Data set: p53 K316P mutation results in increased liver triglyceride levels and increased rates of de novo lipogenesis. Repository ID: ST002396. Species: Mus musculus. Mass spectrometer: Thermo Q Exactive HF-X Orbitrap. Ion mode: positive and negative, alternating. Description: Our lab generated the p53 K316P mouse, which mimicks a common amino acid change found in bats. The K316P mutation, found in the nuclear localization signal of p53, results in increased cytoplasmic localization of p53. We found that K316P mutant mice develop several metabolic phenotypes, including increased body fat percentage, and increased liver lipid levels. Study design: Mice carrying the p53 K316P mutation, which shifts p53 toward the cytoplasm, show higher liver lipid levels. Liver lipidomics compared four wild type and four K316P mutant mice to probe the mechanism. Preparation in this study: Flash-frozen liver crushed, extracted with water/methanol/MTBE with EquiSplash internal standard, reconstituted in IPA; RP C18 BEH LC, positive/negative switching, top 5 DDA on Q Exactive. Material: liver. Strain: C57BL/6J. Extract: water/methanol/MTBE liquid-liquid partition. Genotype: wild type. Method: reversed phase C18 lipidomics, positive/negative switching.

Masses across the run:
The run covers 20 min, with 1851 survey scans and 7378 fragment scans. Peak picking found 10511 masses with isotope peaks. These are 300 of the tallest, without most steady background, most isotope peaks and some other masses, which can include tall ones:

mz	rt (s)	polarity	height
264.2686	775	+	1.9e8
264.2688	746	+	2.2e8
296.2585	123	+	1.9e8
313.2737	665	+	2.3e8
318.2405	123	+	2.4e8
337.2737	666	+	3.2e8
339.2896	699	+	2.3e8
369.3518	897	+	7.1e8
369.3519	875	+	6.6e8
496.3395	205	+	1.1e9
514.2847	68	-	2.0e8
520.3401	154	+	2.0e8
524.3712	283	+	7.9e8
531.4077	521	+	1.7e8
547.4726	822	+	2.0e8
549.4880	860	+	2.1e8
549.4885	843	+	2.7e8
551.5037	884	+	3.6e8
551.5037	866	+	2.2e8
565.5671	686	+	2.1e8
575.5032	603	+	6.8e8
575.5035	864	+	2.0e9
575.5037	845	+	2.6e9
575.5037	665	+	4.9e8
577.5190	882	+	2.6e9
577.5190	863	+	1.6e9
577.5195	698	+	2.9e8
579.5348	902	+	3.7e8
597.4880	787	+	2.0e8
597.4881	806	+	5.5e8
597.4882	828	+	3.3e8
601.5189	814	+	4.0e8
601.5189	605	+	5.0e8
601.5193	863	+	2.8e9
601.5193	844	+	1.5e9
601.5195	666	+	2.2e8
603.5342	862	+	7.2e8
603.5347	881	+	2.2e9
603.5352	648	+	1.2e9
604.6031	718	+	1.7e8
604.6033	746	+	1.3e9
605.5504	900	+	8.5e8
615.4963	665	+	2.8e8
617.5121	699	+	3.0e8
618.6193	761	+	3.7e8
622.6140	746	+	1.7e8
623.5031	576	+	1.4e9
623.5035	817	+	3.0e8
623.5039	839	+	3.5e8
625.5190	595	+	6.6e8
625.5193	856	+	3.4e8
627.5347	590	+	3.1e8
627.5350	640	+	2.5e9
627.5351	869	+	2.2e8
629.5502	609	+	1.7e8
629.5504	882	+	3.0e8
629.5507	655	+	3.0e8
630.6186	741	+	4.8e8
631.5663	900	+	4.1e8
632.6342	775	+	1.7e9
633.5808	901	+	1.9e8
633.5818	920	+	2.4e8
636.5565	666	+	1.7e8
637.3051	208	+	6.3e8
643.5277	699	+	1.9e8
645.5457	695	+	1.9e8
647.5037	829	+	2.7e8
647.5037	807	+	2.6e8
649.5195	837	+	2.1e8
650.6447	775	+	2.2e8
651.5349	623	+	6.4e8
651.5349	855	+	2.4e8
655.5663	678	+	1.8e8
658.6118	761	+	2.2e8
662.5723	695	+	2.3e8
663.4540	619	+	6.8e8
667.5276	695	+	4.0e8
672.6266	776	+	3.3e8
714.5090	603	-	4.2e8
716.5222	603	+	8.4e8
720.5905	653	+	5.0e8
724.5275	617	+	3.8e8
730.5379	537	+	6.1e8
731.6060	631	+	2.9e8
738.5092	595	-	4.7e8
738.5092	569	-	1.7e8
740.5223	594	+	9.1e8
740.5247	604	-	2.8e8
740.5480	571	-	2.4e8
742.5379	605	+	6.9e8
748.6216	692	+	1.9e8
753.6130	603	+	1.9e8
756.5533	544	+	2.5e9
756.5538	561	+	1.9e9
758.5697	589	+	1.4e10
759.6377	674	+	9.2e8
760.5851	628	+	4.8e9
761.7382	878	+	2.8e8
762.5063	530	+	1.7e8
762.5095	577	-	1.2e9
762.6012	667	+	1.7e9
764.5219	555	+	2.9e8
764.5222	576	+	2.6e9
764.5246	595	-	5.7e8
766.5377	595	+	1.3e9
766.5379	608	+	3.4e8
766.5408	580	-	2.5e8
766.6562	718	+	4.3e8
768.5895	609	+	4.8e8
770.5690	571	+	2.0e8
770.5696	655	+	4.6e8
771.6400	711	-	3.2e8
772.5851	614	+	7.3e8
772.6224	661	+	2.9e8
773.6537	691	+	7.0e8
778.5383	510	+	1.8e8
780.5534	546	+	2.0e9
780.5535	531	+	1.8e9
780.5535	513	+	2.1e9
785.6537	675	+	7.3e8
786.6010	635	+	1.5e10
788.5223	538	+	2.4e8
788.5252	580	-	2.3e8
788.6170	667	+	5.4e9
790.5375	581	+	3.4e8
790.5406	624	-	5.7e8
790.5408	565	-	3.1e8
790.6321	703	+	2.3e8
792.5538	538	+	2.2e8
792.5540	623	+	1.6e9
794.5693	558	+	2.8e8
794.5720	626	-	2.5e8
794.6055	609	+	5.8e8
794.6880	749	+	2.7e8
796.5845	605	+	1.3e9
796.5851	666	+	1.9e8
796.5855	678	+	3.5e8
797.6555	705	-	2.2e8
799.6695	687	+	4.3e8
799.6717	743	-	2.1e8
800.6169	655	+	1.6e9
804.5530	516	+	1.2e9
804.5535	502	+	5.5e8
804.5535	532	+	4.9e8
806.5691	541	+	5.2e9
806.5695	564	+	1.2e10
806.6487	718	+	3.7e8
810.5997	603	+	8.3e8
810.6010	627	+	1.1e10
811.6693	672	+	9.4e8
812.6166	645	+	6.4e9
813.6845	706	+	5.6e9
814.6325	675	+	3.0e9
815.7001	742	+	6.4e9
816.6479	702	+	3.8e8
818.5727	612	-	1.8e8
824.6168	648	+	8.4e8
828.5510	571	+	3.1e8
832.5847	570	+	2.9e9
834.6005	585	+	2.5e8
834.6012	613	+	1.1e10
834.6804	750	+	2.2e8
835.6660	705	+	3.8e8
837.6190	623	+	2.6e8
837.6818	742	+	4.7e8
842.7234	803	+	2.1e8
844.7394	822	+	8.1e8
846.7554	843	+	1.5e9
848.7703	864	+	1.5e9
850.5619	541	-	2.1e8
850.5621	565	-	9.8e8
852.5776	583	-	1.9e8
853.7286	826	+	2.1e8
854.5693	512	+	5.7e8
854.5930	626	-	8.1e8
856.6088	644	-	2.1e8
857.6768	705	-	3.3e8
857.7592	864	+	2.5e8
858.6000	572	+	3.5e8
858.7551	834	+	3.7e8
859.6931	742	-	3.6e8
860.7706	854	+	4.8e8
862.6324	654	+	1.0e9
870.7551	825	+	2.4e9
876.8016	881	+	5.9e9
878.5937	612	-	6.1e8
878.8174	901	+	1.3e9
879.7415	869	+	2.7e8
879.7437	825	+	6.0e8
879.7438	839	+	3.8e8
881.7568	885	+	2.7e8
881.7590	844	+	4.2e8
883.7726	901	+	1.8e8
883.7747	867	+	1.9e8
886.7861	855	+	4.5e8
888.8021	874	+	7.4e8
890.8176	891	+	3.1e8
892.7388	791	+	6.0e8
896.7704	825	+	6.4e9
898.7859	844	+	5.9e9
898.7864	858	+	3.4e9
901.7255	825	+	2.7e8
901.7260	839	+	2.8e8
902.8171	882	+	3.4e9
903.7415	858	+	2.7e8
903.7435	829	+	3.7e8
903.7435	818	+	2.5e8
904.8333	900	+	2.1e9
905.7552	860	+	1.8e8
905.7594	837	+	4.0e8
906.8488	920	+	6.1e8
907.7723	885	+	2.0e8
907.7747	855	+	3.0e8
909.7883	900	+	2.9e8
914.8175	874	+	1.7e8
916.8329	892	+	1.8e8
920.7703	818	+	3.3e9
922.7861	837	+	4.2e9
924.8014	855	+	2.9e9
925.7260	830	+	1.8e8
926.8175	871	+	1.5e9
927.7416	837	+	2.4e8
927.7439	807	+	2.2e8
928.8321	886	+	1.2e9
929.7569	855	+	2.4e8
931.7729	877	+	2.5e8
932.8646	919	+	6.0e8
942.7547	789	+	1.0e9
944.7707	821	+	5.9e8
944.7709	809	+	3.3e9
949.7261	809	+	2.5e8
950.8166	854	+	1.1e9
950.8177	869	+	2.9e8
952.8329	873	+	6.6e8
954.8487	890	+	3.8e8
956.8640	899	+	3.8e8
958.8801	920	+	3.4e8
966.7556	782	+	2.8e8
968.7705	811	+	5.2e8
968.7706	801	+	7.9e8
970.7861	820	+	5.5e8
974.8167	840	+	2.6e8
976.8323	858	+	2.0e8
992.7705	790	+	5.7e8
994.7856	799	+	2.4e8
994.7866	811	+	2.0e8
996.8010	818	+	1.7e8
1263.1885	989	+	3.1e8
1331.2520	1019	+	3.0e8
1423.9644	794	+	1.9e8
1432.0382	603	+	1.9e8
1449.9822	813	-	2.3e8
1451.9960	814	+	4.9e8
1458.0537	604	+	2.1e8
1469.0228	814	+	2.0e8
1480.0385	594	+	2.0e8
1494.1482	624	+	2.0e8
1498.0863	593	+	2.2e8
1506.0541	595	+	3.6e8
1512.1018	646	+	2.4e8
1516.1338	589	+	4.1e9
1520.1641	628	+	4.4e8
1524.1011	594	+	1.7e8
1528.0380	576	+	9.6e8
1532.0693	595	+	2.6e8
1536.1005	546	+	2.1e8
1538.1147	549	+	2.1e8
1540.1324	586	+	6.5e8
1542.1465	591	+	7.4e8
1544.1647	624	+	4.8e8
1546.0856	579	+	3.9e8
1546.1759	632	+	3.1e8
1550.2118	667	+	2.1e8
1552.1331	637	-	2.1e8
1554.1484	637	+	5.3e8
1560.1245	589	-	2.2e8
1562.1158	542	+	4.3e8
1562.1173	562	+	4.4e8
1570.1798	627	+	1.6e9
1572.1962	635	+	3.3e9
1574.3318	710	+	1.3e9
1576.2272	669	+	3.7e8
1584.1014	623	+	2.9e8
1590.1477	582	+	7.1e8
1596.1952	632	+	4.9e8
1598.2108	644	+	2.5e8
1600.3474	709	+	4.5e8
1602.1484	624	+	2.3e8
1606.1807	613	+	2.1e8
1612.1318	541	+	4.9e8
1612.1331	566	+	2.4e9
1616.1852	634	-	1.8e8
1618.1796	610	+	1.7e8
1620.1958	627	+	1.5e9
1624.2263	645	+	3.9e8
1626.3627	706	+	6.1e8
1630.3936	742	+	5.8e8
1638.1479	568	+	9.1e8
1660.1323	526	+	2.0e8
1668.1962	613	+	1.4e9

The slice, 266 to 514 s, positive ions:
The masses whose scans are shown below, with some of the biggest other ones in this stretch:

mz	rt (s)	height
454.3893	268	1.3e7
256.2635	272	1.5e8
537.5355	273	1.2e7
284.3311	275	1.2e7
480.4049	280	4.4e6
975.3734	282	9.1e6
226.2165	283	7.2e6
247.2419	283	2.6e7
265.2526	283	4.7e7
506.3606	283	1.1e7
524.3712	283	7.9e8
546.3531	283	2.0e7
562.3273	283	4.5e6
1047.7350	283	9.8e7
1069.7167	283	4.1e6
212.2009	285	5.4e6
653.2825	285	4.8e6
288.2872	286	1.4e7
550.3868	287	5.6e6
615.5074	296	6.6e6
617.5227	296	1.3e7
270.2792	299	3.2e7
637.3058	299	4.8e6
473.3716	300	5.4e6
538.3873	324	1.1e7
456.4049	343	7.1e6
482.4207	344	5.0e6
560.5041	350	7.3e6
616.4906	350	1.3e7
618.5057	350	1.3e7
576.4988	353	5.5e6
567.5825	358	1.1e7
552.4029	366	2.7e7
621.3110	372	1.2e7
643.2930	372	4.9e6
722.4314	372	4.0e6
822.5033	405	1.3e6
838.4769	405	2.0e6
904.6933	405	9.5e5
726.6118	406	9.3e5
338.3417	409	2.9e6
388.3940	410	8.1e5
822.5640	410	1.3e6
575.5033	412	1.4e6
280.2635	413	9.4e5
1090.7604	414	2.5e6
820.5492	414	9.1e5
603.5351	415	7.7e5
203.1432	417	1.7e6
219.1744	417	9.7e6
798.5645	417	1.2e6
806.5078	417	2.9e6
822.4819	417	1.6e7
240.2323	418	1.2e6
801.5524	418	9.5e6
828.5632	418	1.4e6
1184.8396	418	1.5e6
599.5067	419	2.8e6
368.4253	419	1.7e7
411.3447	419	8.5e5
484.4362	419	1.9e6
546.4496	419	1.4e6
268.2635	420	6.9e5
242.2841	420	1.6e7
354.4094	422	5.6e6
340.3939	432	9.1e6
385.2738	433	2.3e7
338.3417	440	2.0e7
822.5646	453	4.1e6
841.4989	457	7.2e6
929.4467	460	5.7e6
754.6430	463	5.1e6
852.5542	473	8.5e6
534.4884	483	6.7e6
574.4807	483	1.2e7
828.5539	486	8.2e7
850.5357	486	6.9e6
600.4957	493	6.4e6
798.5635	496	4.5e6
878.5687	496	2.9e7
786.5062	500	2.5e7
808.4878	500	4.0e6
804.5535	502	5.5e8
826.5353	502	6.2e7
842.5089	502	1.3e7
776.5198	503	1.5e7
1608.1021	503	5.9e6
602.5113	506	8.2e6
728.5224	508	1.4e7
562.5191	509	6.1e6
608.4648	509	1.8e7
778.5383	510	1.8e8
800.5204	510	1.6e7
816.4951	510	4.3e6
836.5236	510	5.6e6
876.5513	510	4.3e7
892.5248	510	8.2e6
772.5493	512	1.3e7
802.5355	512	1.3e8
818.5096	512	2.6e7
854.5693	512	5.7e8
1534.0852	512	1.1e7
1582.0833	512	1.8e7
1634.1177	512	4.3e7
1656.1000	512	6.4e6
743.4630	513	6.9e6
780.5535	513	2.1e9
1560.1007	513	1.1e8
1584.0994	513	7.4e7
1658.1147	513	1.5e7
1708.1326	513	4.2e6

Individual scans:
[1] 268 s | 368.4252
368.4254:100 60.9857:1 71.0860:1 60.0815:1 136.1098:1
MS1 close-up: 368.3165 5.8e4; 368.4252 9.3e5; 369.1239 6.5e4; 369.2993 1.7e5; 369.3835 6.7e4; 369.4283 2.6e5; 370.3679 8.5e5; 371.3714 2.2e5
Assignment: Best ion formula, uncertain: C25H54N+. Class: Organonitrogen compounds.
Peaks: 368.4254 = precursor; 71.0860 = C5H11+; 60.0815 = C3H10N+
Possible structures for C25H54N [M]+ (probability): docosyl(trimethyl)azanium, CCCCCCCCCCCCCCCCCCCCCC[N+](C)(C)C: 24%; methyltrioctylammonium, CCCCCCCC[N+](C)(CCCCCCCC)CCCCCCCC: 7%; none of these: 69%

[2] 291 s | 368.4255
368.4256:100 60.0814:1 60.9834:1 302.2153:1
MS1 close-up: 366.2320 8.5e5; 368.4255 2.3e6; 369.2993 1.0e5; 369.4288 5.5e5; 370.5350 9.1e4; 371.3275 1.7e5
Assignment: Best ion formula, uncertain: C25H54N+.

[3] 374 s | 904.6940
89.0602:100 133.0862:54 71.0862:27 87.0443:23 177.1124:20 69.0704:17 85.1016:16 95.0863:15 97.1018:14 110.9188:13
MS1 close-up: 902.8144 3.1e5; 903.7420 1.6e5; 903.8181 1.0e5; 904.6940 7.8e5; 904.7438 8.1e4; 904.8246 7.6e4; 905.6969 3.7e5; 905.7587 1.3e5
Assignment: Likely formula C46H94O15 ([M+NH4]+, ion C46H98NO15+). Class: Organooxygen compounds.
Peaks: 177.1124 = C8H17O4+; 133.0862 = C6H13O3+; 97.1018 = C7H13+; 95.0863 = C7H11+; 89.0602 = C4H9O2+; 87.0443 = C4H7O2+; 85.1016 = C6H13+; 71.0862 = C5H11+; 69.0704 = C5H9+
Possible structures for C46H94O15 [M+NH4]+ (probability): CCCCCCCCCCCCCCCCCCOCCOCCOCCOCCOCCOCCOCCOCCOCCOCCOCCOCCOCCOCCO: 49%; none of these: 51%

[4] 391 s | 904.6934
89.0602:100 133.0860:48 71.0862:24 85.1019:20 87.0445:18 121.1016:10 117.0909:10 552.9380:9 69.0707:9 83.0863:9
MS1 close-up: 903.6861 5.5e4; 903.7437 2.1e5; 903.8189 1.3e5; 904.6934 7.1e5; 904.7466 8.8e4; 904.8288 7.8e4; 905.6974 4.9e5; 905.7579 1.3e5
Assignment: Likely formula C46H94O15 ([M+NH4]+, ion C46H98NO15+). Class: Organooxygen compounds.
Peaks: 133.0860 = C6H13O3+; 121.1016 = C9H13+; 117.0909 = C6H13O2+; 89.0602 = C4H9O2+; 87.0445 = C4H7O2+; 85.1019 = C6H13+; 83.0863 = C6H11+; 71.0862 = C5H11+; 69.0707 = C5H9+
Possible structures for C46H94O15 [M+NH4]+ (probability): CCCCCCCCCCCCCCCCCCOCCOCCOCCOCCOCCOCCOCCOCCOCCOCCOCCOCCOCCOCCO: 49%; none of these: 51%

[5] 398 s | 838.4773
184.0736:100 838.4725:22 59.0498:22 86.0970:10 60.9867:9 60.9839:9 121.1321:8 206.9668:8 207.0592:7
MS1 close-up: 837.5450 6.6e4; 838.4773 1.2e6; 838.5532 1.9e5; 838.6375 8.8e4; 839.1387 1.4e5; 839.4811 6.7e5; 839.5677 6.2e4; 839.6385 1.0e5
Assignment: By mass alone: 86.0970 C5H12N+, 59.0498 C3H7O+.

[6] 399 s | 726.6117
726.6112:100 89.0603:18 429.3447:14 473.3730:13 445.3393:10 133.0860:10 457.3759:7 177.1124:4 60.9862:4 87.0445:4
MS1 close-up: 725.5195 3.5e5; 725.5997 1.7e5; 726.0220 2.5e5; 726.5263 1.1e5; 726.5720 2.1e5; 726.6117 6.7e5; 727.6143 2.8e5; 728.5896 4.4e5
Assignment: By mass alone: 89.0603 C4H9O2+, 87.0445 C4H7O2+. Often a marker: 89.0603 (polyethylene glycol unit); isomers are possible.

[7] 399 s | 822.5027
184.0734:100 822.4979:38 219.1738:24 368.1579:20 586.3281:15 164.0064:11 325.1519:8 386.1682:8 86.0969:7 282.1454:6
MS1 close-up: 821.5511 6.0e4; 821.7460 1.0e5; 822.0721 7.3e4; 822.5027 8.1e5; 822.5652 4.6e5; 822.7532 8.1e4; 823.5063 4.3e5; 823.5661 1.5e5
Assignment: PC 40:12, C48H72NO8P, [M+H]+; phosphatidylcholine by its class-specific fragments.
Peaks: 184.0734 = C5H15NO4P+; 86.0969 = C5H12N+

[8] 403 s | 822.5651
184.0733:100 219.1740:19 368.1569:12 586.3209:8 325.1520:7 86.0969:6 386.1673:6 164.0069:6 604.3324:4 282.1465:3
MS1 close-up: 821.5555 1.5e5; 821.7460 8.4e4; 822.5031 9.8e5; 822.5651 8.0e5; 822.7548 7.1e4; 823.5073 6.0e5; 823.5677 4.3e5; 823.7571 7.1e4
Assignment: Best ion formula, uncertain: C46H81NO9P+. The spectrum may be mixed.
Peaks: 184.0733 = C5H15NO4P+; 86.0969 = C5H12N+

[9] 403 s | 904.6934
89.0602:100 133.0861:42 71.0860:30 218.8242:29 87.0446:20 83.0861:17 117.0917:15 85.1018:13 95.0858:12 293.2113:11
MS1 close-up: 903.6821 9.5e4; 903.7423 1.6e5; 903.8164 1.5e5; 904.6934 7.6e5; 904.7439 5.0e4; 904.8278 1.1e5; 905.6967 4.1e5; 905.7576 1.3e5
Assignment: Likely formula C46H94O15 ([M+NH4]+, ion C46H98NO15+). Class: Organooxygen compounds.
Peaks: 293.2113 = C18H29O3+; 133.0861 = C6H13O3+; 117.0917 = C6H13O2+; 95.0858 = C7H11+; 89.0602 = C4H9O2+; 87.0446 = C4H7O2+; 85.1018 = C6H13+; 83.0861 = C6H11+; 71.0860 = C5H11+
Possible structures for C46H94O15 [M+NH4]+ (probability): CCCCCCCCCCCCCCCCCCOCCOCCOCCOCCOCCOCCOCCOCCOCCOCCOCCOCCOCCOCCO: 49%; none of these: 51%

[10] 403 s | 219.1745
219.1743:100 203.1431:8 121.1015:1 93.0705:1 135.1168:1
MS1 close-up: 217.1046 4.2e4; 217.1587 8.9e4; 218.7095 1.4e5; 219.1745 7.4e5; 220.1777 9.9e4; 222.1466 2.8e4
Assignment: The ion is C15H23O+.
Peaks: 219.1743 = precursor; 203.1431 = C14H19O+ loss of CH4; 135.1168 = C10H15+ loss of C5H8O; 121.1015 = C9H13+ loss of C6H10O; 93.0705 = C7H9+
Possible structures for C15H22O [M+H]+ (probability): 1-(3-methylbuta-1,3-dien-2-yloxy)adamantane, C=C(C)C(=C)OC12CC3CC(CC(C3)C1)C2: 12%; 2-[1-methyl-2,4-bis(prop-1-en-2-yl)cyclohexyl]ethenone, C=C(C)C1CCC(C)(C=C=O)C(C(=C)C)C1: 8%; Tumerone, CC(C)=CC(=O)CC(C)C1=CC=C(C)CC1: 4%; none of these: 76%

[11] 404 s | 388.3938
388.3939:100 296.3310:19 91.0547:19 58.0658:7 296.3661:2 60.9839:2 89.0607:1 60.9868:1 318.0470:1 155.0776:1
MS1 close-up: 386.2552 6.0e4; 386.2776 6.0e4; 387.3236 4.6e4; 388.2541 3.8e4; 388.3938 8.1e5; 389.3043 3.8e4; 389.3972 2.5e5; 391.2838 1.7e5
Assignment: N-Benzyldimethylstearyl ammonium, CCCCCCCCCCCCCCCCCC[N+](C)(C)Cc1ccccc1 or a close isomer (C27H50N, [M]+).
Peaks: 388.3939 = precursor; 296.3310 = C20H42N+ loss of C7H8; 91.0547 = C7H7+; 58.0658 = C3H8N+

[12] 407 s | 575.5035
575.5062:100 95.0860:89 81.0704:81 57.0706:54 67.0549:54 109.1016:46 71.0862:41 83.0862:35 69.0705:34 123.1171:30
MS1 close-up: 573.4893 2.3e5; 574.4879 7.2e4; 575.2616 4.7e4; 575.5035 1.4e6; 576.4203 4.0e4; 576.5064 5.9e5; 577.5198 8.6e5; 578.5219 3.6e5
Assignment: The ion is C37H67O4+. Class: Glycerolipids.
Peaks: 575.5062 = precursor; 123.1171 = C9H15+; 109.1016 = C8H13+; 95.0860 = C7H11+; 83.0862 = C6H11+; 81.0704 = C6H9+; 71.0862 = C5H11+; 69.0705 = C5H9+; 67.0549 = C5H7+; 57.0706 = C4H9+

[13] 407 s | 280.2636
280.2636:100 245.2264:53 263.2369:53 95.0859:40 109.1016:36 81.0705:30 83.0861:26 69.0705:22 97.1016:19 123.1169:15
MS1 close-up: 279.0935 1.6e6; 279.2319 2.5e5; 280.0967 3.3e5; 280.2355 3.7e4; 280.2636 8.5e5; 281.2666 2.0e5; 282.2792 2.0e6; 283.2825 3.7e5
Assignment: Probably FA 18:2 amide, C18H33NO, as [M+H]+.
Peaks: 280.2636 = precursor; 263.2369 = C18H31O+ loss of NH3; 245.2264 = C18H29+ loss of H2O + NH3; 123.1169 = C9H15+; 109.1016 = C8H13+; 97.1016 = C7H13+; 95.0859 = C7H11+; 83.0861 = C6H11+; 81.0705 = C6H9+; 69.0705 = C5H9+

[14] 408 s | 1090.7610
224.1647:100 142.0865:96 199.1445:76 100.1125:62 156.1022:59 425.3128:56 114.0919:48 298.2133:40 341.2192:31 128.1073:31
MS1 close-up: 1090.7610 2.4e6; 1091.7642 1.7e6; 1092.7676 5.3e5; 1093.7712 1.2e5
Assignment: Likely formula C55H99N11O11 ([M+H]+, ion C55H100N11O11+).
Peaks: 298.2133 = C15H28N3O3+; 224.1647 = C13H22NO2+; 199.1445 = C10H19N2O2+; 156.1022 = C8H14NO2+; 142.0865 = C7H12NO2+; 128.1073 = C7H14NO+; 114.0919 = C6H12NO+; 100.1125 = C6H14N+
Possible structures for C55H99N11O11 [M+H]+ (probability): CCC1NC(=O)CN(C)C(=O)C(C(C)C)N(C)C(=O)C(CC(C)C)N(C)C(=O)C(CC(C)C)N(C)C(=O)C(C)NC(=O)C(C)NC(=O)C(CC(C)C)N(C)C(=O)C(C(C)C)NC(=O)C(CC(C)C)N(C)C(=O)CN(C)C1=O: 17%; none of these: 83%

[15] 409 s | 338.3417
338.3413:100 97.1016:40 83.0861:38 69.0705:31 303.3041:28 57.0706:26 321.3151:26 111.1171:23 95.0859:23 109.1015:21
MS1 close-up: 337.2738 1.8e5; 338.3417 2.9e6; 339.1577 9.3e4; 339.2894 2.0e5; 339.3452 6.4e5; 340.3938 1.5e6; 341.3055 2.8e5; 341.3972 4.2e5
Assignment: Lipid FA 22:1 amide (C22H43NO, [M+H]+), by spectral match.
Peaks: 338.3413 = precursor; 321.3151 = C22H41O+ loss of NH3; 111.1171 = C8H15+; 109.1015 = C8H13+; 97.1016 = C7H13+; 95.0859 = C7H11+; 83.0861 = C6H11+; 69.0705 = C5H9+; 57.0706 = C4H9+

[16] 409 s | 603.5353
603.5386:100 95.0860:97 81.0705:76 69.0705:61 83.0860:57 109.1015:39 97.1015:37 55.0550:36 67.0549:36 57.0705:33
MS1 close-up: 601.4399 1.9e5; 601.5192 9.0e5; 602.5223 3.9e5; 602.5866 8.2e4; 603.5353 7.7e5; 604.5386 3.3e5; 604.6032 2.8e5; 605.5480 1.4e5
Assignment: Likely formula C39H72O5 ([M+H-H2O]+, ion C39H71O4+).
Peaks: 603.5386 = precursor; 109.1015 = C8H13+; 97.1015 = C7H13+; 95.0860 = C7H11+; 83.0860 = C6H11+; 81.0705 = C6H9+; 69.0705 = C5H9+; 67.0549 = C5H7+; 57.0705 = C4H9+; 55.0550 = C4H7+

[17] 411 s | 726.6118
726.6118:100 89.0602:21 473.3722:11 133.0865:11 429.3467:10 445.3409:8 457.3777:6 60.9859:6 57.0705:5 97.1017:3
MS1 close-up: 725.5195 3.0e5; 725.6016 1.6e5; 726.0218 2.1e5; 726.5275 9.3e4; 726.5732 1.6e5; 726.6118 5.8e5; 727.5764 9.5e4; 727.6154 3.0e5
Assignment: By mass alone: 133.0865 C6H13O3+, 97.1017 C7H13+, 89.0602 C4H9O2+, 57.0705 C4H9+. Often a marker: 133.0865 (polyethylene glycol unit), 89.0602 (polyethylene glycol unit); isomers are possible.

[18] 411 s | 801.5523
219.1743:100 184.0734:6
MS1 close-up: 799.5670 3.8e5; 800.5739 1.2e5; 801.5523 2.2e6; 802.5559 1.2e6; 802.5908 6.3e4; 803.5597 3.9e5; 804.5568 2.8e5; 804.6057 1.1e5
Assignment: Tentatively CC(C)(C)c1cc(Cn2c(=O)n(Cc3cc(C(C)(C)C)c(O)c(C(C)(C)C)c3)c(=O)n(Cc3ccc(C(C)(C)C)c(O)c3C(C)(C)C)c2=O)cc(C(C)(C)C)c1O or a related isomer (C48H69N3O6, [M+NH4]+). This scan alone may not settle the call.
Peaks: 219.1743 = C15H23O+

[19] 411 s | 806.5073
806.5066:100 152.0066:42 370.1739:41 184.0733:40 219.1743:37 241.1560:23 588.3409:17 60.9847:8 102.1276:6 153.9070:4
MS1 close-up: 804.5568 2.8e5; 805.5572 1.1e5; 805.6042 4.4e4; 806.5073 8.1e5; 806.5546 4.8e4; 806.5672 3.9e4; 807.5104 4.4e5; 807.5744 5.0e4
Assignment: Comes out with scan 18, and together they fit one molecule, C48H69N3O6, as [M+NH4]+ there and [M+Na]+ here. Going by this scan only: By mass alone: 102.1276 C6H16N+.

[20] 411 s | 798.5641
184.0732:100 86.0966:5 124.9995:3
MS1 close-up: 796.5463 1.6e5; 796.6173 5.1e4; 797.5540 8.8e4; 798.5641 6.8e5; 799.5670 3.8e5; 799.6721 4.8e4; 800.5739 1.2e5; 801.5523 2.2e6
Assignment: Lipid PC 36:4;O (C44H80NO9P, [M+H]+); chains and positions are not fixed.
Peaks: 184.0732 = C5H15NO4P+; 86.0966 = C5H12N+

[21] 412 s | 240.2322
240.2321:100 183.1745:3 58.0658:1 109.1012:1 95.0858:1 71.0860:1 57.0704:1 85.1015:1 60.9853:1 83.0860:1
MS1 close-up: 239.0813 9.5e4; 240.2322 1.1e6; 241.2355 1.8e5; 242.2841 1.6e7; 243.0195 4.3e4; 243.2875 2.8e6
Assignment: The ion is C15H30NO+.
Peaks: 240.2321 = precursor; 183.1745 = C12H23O+ loss of C3H7N; 109.1012 = C8H13+; 95.0858 = C7H11+; 85.1015 = C6H13+; 83.0860 = C6H11+; 71.0860 = C5H11+; 58.0658 = C3H8N+; 57.0704 = C4H9+

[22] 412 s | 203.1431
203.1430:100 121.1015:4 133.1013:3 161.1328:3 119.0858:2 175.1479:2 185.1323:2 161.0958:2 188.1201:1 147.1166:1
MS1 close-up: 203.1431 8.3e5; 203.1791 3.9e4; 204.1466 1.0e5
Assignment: Elutes with scan 10, which has this ion among its fragments, so it may be a piece broken off in the ion source. Going by this scan only: The ion is C14H19O+.
Peaks: 203.1430 = precursor; 188.1201 = C13H16O+•; 185.1323 = C14H17+ loss of H2O; 175.1479 = C13H19+ loss of CO; 161.1328 = C12H17+ loss of C2H2O; 161.0958 = C11H13O+ loss of C3H6; 147.1166 = C11H15+ loss of C3H4O; 133.1013 = C10H13+ loss of C4H6O; 121.1015 = C9H13+ loss of C5H6O; 119.0858 = C9H11+ loss of C5H8O

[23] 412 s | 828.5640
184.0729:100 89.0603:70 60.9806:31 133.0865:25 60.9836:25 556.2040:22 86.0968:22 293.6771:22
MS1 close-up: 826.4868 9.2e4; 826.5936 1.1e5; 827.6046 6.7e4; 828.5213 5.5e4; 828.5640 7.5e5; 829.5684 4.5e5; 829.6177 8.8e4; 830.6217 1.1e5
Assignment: By mass alone: 133.0865 C6H13O3+, 89.0603 C4H9O2+, 86.0968 C5H12N+. Often a marker: 133.0865 (polyethylene glycol unit), 89.0603 (polyethylene glycol unit); isomers are possible.

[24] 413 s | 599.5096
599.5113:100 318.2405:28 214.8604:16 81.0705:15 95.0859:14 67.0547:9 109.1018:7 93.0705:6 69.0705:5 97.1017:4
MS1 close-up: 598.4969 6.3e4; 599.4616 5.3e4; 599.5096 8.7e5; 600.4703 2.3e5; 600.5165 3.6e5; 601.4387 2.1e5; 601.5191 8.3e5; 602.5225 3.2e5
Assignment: By mass alone: 109.1018 C8H13+, 97.1017 C7H13+, 95.0859 C7H11+, 93.0705 C7H9+, 81.0705 C6H9+, 69.0705 C5H9+, 67.0547 C5H7+.

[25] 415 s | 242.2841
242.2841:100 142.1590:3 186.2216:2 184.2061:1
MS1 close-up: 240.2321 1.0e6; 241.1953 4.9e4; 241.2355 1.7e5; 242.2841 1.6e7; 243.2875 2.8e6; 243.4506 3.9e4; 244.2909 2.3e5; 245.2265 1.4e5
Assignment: [M]+ of C16H36N; probably Tetrabutylammonium, CCCC[N+](CCCC)(CCCC)CCCC or a near isomer. Class: Organonitrogen compounds.
Peaks: 242.2841 = precursor; 186.2216 = C12H28N+ loss of C4H8; 184.2061 = C12H26N+ loss of C4H10; 142.1590 = C9H20N+
Possible structures for C16H36N [M]+ (probability): Tetrabutylammonium, CCCC[N+](CCCC)(CCCC)CCCC: 48%; none of these: 52%

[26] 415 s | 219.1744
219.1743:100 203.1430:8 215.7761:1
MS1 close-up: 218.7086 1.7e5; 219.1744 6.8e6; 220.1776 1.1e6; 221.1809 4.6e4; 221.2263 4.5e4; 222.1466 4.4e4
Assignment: Appears at about the same time as scan 18, which has this ion among its fragments, so it may be a piece broken off in the ion source. From this scan alone: The ion is C15H23O+. This scan alone may not settle the call.
Peaks: 219.1743 = precursor; 203.1430 = C14H19O+ loss of CH4
Possible structures for C15H22O [M+H]+ (probability): 2-[1-methyl-2,4-bis(prop-1-en-2-yl)cyclohexyl]ethenone, C=C(C)C1CCC(C)(C=C=O)C(C(=C)C)C1: 10%; C=C(C)C1(CCC=C=O)CCC(C)=CC1C: 7%; Tumerone, CC(C)=CC(=O)CC(C)C1=CC=C(C)CC1: 3%; none of these: 80%

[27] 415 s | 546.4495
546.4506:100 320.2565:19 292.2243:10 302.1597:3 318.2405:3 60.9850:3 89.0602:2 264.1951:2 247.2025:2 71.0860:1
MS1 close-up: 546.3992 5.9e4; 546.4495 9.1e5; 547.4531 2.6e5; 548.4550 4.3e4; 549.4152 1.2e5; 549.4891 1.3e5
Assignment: By mass alone: 89.0602 C4H9O2+, 71.0860 C5H11+.

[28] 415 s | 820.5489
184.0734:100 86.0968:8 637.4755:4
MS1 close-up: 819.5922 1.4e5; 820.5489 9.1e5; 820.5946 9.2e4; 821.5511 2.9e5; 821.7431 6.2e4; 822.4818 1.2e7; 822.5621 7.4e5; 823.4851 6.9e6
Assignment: Comes out with scan 20, and the two masses fit one molecule, C44H80NO9P, as [M+H]+ there and [M+Na]+ here. From this scan alone: Probably PC 38:7;O, C46H78NO9P, as [M+H]+.
Peaks: 184.0734 = C5H15NO4P+; 86.0968 = C5H12N+

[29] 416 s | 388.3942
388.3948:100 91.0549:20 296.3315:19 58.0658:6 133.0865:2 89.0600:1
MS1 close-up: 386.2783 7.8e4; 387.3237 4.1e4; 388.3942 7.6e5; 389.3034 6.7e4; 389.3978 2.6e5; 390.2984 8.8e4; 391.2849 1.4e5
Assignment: The ion is C27H50N+. Class: Benzene and substituted derivatives.
Peaks: 388.3948 = precursor; 296.3315 = C20H42N+ loss of C7H8; 91.0549 = C7H7+; 58.0658 = C3H8N+

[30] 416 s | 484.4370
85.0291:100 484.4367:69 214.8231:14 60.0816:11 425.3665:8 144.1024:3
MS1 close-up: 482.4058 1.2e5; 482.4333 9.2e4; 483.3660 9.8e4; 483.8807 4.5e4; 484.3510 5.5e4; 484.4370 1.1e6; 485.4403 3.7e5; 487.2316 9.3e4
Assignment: acylcarnitine; CAR 22:0; C29H57NO4; [M+H]+. The spectrum gives chain length, not branching or attachment site.
Peaks: 484.4367 = precursor; 85.0291 = C4H5O2+; 60.0816 = C3H10N+

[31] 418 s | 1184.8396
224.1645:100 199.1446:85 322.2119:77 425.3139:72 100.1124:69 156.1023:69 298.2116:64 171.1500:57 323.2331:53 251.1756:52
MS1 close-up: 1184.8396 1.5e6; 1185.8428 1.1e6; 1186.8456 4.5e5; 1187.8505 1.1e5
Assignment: Tentatively CC=CCC(C)C=C1C(=O)NC(CC)C(=O)N(C)CC(=O)N(C)C(CC(C)C)C(=O)NC(C(C)C)C(=O)N(C)C(CC(C)C)C(=O)NC(C)C(=O)NC(C)C(=O)N(C)C(CC(C)C)C(=O)N(C)C(CC(C)C)C(=O)N(C)C(C(C)C)C(=O)N1C or a related isomer (C62H109N11O11, [M+H]+).
Peaks: 323.2331 = C18H31N2O3+; 322.2119 = C13H24N9O+; 298.2116 = C11H24N9O+; 251.1756 = C14H23N2O2+; 224.1645 = C13H22NO2+; 199.1446 = C10H19N2O2+; 171.1500 = C9H19N2O+; 156.1023 = C8H14NO2+; 100.1124 = C6H14N+
Possible structures (probability): CC=CCC(C)C=C1C(=O)NC(CC)C(=O)N(C)CC(=O)N(C)C(CC(C)C)C(=O)NC(C(C)C)C(=O)N(C)C(CC(C)C)C(=O)NC(C)C(=O)NC(C)C(=O)N(C)C(CC(C)C)C(=O)N(C)C(CC(C)C)C(=O)N(C)C(C(C)C)C(=O)N1C as [M+H]+: 21%; CC=CCC(C)C1CC(C)C2C(=O)N(C)C1C(=O)NC(CC)C(=O)N(C)CC(=O)N(C)C(CC(C)C)C(=O)NC(C(C)C)C(=O)N(C)C(CC(C)C)C(=O)NC(C)C(=O)NC(C)C(=O)N(C)C(CC(C)C)C(=O)N(C)C(CC(C)C)C(=O)N2C as [M+H]+: 5%; Isocyclosporin A, CC=CCC(C)C1OC(=O)C(C(C)C)N(C)C(=O)C(CC(C)C)N(C)C(=O)C(CC(C)C)N(C)C(=O)C(C)NC(=O)C(C)NC(=O)C(CC(C)C)N(C)C(=O)C(C(C)C)NC(=O)C(CC(C)C)N(C)C(=O)CN(C)C(=O)C(CC)NC(=O)C1NC as [M+H-H2O]+: 3%; none of these: 71%

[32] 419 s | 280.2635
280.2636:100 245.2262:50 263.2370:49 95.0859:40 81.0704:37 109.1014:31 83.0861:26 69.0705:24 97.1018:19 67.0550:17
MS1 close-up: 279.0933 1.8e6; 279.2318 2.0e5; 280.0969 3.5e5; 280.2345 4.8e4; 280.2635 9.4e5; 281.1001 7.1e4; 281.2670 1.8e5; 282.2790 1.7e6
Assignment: The ion is C18H34NO+. Class: Fatty Acyls.
Peaks: 280.2636 = precursor; 263.2370 = C18H31O+ loss of NH3; 245.2262 = C18H29+ loss of H2O + NH3; 109.1014 = C8H13+; 97.1018 = C7H13+; 95.0859 = C7H11+; 83.0861 = C6H11+; 81.0704 = C6H9+; 69.0705 = C5H9+; 67.0550 = C5H7+

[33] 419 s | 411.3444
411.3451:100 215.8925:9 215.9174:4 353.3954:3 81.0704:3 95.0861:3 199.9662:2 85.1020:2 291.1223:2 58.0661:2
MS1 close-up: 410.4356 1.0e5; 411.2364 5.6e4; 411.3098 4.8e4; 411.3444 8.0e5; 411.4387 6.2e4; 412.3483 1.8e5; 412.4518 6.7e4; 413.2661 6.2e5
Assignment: By mass alone: 95.0861 C7H11+, 85.1020 C6H13+, 81.0704 C6H9+.

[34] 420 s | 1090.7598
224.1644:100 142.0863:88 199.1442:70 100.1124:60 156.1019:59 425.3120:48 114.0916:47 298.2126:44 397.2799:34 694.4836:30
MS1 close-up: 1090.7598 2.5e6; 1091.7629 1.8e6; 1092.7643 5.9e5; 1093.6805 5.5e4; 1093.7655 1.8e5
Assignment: Likely formula C55H99N11O11 ([M+H]+, ion C55H100N11O11+).
Peaks: 298.2126 = C15H28N3O3+; 199.1442 = C10H19N2O2+; 156.1019 = C8H14NO2+; 142.0863 = C7H12NO2+; 114.0916 = C6H12NO+; 100.1124 = C6H14N+
Possible structures for C55H99N11O11 [M+H]+ (probability): CCC1NC(=O)CN(C)C(=O)C(C(C)C)N(C)C(=O)C(CC(C)C)N(C)C(=O)C(CC(C)C)N(C)C(=O)C(C)NC(=O)C(C)NC(=O)C(CC(C)C)N(C)C(=O)C(C(C)C)NC(=O)C(CC(C)C)N(C)C(=O)CN(C)C1=O: 17%; none of these: 83%

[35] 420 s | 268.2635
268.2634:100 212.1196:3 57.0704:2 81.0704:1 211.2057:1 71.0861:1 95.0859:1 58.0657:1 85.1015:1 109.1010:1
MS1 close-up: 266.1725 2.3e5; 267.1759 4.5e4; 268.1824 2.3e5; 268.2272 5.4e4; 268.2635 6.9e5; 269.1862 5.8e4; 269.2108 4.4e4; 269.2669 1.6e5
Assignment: The ion is C17H34NO+.
Peaks: 268.2634 = precursor; 211.2057 = C14H27O+ loss of C3H7N; 109.1010 = C8H13+; 95.0859 = C7H11+; 85.1015 = C6H13+; 81.0704 = C6H9+; 71.0861 = C5H11+; 58.0657 = C3H8N+; 57.0704 = C4H9+

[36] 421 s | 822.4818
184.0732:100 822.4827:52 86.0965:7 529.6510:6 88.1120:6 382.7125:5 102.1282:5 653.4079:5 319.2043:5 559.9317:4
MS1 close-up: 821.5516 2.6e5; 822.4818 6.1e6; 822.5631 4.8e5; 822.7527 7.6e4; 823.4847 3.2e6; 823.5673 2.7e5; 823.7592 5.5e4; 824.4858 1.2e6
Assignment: Elutes with scan 18, and together they fit one molecule, C48H69N3O6, as [M+NH4]+ there and [M+K]+ here. Without that clue: By mass alone: 102.1282 C6H16N+, 88.1120 C5H14N+, 86.0965 C5H12N+.

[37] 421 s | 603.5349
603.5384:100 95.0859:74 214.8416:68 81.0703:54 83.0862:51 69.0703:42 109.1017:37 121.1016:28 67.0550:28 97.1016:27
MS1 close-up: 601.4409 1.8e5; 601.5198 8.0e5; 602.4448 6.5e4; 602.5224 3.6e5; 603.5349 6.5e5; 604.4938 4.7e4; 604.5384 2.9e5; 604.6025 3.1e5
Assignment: Likely formula C39H72O5 ([M+H-H2O]+, ion C39H71O4+).
Peaks: 603.5384 = precursor; 121.1016 = C9H13+; 109.1017 = C8H13+; 97.1016 = C7H13+; 95.0859 = C7H11+; 83.0862 = C6H11+; 81.0703 = C6H9+; 69.0703 = C5H9+; 67.0550 = C5H7+

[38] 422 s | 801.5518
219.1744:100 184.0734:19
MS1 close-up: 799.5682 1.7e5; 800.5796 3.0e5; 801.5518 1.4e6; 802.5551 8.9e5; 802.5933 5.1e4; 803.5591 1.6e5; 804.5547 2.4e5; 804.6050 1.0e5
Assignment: Tentatively CC(C)(C)c1cc(Cn2c(=O)n(Cc3cc(C(C)(C)C)c(O)c(C(C)(C)C)c3)c(=O)n(Cc3ccc(C(C)(C)C)c(O)c3C(C)(C)C)c2=O)cc(C(C)(C)C)c1O or a related isomer (C48H69N3O6, [M+NH4]+). This scan alone may not settle the call.
Peaks: 219.1744 = C15H23O+

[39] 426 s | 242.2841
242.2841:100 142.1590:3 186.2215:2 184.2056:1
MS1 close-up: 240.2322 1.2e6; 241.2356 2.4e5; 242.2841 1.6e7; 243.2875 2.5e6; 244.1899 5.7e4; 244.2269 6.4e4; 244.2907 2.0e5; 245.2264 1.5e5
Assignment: [M]+ of C16H36N; probably Tetrabutylammonium, CCCC[N+](CCCC)(CCCC)CCCC or a near isomer. Class: Organonitrogen compounds.
Peaks: 242.2841 = precursor; 186.2215 = C12H28N+ loss of C4H8; 142.1590 = C9H20N+
Possible structures for C16H36N [M]+ (probability): Tetrabutylammonium, CCCC[N+](CCCC)(CCCC)CCCC: 48%; none of these: 52%

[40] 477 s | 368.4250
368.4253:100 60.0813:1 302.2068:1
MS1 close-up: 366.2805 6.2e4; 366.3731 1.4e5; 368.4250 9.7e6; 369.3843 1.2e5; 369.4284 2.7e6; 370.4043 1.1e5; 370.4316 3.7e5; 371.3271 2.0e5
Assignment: Best ion formula, uncertain: C25H54N+. Class: Organonitrogen compounds.
Peaks: 368.4253 = precursor; 60.0813 = C3H10N+

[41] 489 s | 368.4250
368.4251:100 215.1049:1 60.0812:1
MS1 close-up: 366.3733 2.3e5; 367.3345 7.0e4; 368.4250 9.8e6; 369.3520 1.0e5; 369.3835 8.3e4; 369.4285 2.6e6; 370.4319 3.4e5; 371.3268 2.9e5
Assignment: Best ion formula, uncertain: C25H54N+. This scan alone may not settle the call.

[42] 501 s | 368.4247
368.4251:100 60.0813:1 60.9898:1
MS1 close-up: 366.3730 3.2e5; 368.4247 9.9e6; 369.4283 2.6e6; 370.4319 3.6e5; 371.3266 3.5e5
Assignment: Best ion formula, uncertain: C25H54N+. Class: Organonitrogen compounds.
Peaks: 368.4251 = precursor; 60.0813 = C3H10N+
Possible structures for C25H54N [M]+ (probability): docosyl(trimethyl)azanium, CCCCCCCCCCCCCCCCCCCCCC[N+](C)(C)C: 10%; docosan-3-yl(trimethyl)azanium, CCCCCCCCCCCCCCCCCCCC(CC)[N+](C)(C)C: 4%; docosan-4-yl(trimethyl)azanium, CCCCCCCCCCCCCCCCCCC(CCC)[N+](C)(C)C: 3%; docosan-5-yl(trimethyl)azanium, CCCCCCCCCCCCCCCCCC(CCCC)[N+](C)(C)C: 3%; docosan-6-yl(trimethyl)azanium, CCCCCCCCCCCCCCCCC(CCCCC)[N+](C)(C)C: 3%; none of these: 77%

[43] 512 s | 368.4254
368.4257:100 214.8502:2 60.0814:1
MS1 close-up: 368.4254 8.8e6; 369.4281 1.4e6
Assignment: Best ion formula, uncertain: C25H54N+. This scan alone may not settle the call.

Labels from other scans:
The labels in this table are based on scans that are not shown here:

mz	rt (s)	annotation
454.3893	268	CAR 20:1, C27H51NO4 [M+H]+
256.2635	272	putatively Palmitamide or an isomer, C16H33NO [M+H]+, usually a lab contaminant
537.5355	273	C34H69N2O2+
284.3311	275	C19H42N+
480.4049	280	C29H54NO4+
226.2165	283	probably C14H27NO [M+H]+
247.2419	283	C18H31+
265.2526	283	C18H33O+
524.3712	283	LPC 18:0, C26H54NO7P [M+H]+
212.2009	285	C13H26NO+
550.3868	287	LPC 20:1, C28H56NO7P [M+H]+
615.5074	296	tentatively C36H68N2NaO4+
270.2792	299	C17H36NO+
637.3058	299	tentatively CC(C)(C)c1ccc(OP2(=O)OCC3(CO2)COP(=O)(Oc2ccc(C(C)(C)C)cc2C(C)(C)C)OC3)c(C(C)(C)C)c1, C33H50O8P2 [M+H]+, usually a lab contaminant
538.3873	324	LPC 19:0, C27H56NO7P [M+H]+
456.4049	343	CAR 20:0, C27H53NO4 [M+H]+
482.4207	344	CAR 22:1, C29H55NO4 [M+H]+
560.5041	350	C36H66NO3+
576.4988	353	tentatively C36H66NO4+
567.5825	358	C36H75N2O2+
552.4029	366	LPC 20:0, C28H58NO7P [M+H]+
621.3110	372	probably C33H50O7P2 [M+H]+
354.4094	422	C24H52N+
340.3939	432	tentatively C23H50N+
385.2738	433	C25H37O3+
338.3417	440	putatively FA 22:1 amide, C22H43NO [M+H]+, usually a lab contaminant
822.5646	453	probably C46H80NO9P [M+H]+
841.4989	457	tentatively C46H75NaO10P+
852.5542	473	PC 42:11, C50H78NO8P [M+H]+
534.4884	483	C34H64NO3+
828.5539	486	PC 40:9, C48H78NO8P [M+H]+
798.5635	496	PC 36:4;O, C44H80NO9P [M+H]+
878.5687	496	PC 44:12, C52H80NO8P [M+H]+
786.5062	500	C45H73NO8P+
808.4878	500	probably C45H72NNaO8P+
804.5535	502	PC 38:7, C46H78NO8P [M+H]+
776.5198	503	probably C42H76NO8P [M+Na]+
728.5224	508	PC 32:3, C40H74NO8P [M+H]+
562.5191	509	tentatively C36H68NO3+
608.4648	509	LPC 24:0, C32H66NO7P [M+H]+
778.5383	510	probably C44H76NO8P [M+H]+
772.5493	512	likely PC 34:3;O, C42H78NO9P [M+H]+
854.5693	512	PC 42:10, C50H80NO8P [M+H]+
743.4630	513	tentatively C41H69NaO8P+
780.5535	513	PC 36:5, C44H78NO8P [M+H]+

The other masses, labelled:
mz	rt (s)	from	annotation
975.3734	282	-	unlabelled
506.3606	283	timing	probably [M+H-H2O]+ of the molecule that gives 524.3712 (LPC 18:0)
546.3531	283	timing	probably [M+Na]+ of the molecule that gives 524.3712 (LPC 18:0)
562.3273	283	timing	probably [M+K]+ of the molecule that gives 524.3712 (LPC 18:0)
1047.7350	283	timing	probably [2M+H]+ of the molecule that gives 524.3712 (LPC 18:0)
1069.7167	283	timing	probably [2M+Na]+ of the molecule that gives 524.3712 (LPC 18:0)
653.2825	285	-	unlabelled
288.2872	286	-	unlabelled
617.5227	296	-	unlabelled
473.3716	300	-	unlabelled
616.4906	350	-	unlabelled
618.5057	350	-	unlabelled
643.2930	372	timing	probably [M+Na]+ of the molecule that gives 621.3110 (C33H50O7P2)
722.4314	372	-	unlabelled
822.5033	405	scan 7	PC 40:12, C48H72NO8P [M+H]+
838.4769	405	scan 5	unlabelled
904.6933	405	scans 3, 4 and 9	probably C46H94O15 [M+NH4]+
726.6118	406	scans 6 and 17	unlabelled
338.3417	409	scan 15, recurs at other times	putatively FA 22:1 amide, C22H43NO [M+H]+, usually a lab contaminant (perhaps background, or a peak's tail)
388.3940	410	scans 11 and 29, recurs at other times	N-Benzyldimethylstearyl ammonium or an isomer, C27H50N [M]+, usually a lab contaminant (perhaps background, or a peak's tail)
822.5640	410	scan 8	tentatively C46H81NO9P+ (the spectrum may be mixed)
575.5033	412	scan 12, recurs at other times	C37H67O4+ (perhaps background, or a peak's tail)
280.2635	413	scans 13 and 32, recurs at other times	likely FA 18:2 amide, C18H33NO [M+H]+ (perhaps background, or a peak's tail)
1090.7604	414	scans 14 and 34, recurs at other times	probably C55H99N11O11 [M+H]+ (perhaps background, or a peak's tail)
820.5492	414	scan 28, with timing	likely PC 38:7;O, C46H78NO9P [M+H]+, though it may just be [M+Na]+ of the molecule that gives 798.5645 (PC 36:4;O)
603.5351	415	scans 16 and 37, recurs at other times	probably C39H72O5 [M+H-H2O]+ (perhaps background, or a peak's tail)
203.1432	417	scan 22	C14H19O+
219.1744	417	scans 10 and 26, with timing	C15H23O+, probably an in-source fragment of the molecule that gives 801.5524 (C48H69N3O6), usually a lab contaminant
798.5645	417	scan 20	PC 36:4;O, C44H80NO9P [M+H]+
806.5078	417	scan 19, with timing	probably [M+Na]+ of the molecule that gives 801.5524 (C48H69N3O6), usually a lab contaminant
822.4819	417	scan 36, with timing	probably [M+K]+ of the molecule that gives 801.5524 (C48H69N3O6), usually a lab contaminant
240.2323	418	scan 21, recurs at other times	C15H30NO+ (perhaps background, or a peak's tail)
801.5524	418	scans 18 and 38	tentatively CC(C)(C)c1cc(Cn2c(=O)n(Cc3cc(C(C)(C)C)c(O)c(C(C)(C)C)c3)c(=O)n(Cc3ccc(C(C)(C)C)c(O)c3C(C)(C)C)c2=O)cc(C(C)(C)C)c1O or an isomer, C48H69N3O6 [M+NH4]+, usually a lab contaminant
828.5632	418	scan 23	unlabelled
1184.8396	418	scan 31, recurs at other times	tentatively CC=CCC(C)C=C1C(=O)NC(CC)C(=O)N(C)CC(=O)N(C)C(CC(C)C)C(=O)NC(C(C)C)C(=O)N(C)C(CC(C)C)C(=O)NC(C)C(=O)NC(C)C(=O)N(C)C(CC(C)C)C(=O)N(C)C(CC(C)C)C(=O)N(C)C(C(C)C)C(=O)N1C or an isomer, C62H109N11O11 [M+H]+ (perhaps background, or a peak's tail)
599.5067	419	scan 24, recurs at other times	unlabelled (perhaps background, or a peak's tail)
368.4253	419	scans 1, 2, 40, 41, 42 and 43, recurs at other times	tentatively C25H54N+ (perhaps background, or a peak's tail)
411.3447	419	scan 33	unlabelled
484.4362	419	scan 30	CAR 22:0, C29H57NO4 [M+H]+
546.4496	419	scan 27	unlabelled
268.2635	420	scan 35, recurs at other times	C17H34NO+ (perhaps background, or a peak's tail)
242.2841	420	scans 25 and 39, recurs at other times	likely Tetrabutylammonium or an isomer, C16H36N [M]+, usually a lab contaminant (perhaps background, or a peak's tail)
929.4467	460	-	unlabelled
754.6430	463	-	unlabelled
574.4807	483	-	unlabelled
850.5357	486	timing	probably [M+Na]+ of the molecule that gives 828.5539 (PC 40:9)
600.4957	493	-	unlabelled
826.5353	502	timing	probably [M+Na]+ of the molecule that gives 804.5535 (PC 38:7)
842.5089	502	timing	probably [M+K]+ of the molecule that gives 804.5535 (PC 38:7)
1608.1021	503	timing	probably [2M+H]+ of the molecule that gives 804.5535 (PC 38:7)
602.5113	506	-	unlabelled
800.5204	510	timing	probably [M+Na]+ of the molecule that gives 778.5383 (C44H76NO8P)
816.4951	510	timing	probably [M+K]+ of the molecule that gives 778.5383 (C44H76NO8P)
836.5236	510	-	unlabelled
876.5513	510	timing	probably [M+Na]+ of the molecule that gives 854.5693 (PC 42:10)
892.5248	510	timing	probably [M+K]+ of the molecule that gives 854.5693 (PC 42:10)
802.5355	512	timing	probably [M+Na]+ of the molecule that gives 780.5535 (PC 36:5)
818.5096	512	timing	probably [M+K]+ of the molecule that gives 780.5535 (PC 36:5)
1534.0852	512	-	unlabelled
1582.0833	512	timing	probably [2M+Na]+ of the molecule that gives 780.5535 (PC 36:5)
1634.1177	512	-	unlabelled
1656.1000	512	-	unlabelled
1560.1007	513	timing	probably [2M+H]+ of the molecule that gives 780.5535 (PC 36:5)
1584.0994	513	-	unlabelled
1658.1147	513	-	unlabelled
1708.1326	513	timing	probably [2M+H]+ of the molecule that gives 854.5693 (PC 42:10)

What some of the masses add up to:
- At 283 s, 6 masses probably come from one molecule, LPC 18:0 (C26H54NO7P): 524.3712 [M+H]+, 546.3531 [M+Na]+, 562.3273 [M+K]+, 506.3606 [M+H-H2O]+, 1047.7350 [2M+H]+ and 1069.7167 [2M+Na]+.
- At 372 s, 2 masses probably come from one molecule, C33H50O7P2: 621.3110 [M+H]+ and 643.2930 [M+Na]+.
- At 418 s, 4 masses probably come from one molecule, tentatively CC(C)(C)c1cc(Cn2c(=O)n(Cc3cc(C(C)(C)C)c(O)c(C(C)(C)C)c3)c(=O)n(Cc3ccc(C(C)(C)C)c(O)c3C(C)(C)C)c2=O)cc(C(C)(C)C)c1O or an isomer (C48H69N3O6), usually a lab contaminant: 801.5524 [M+NH4]+, 806.5078 [M+Na]+, 822.4819 [M+K]+ and 219.1744 fragment.
- At 486 s, 2 masses probably come from one molecule, PC 40:9 (C48H78NO8P): 828.5539 [M+H]+ and 850.5357 [M+Na]+.
- At 502 s, 4 masses probably come from one molecule, PC 38:7 (C46H78NO8P): 804.5535 [M+H]+, 826.5353 [M+Na]+, 842.5089 [M+K]+ and 1608.1021 [2M+H]+.
- At 510 s, 3 masses probably come from one molecule, C44H76NO8P: 778.5383 [M+H]+, 800.5204 [M+Na]+ and 816.4951 [M+K]+.
- At 512 s, 4 masses probably come from one molecule, PC 42:10 (C50H80NO8P): 854.5693 [M+H]+, 876.5513 [M+Na]+, 892.5248 [M+K]+ and 1708.1326 [2M+H]+.
- At 513 s, 5 masses probably come from one molecule, PC 36:5 (C44H78NO8P): 780.5535 [M+H]+, 802.5355 [M+Na]+, 818.5096 [M+K]+, 1560.1007 [2M+H]+ and 1582.0833 [2M+Na]+.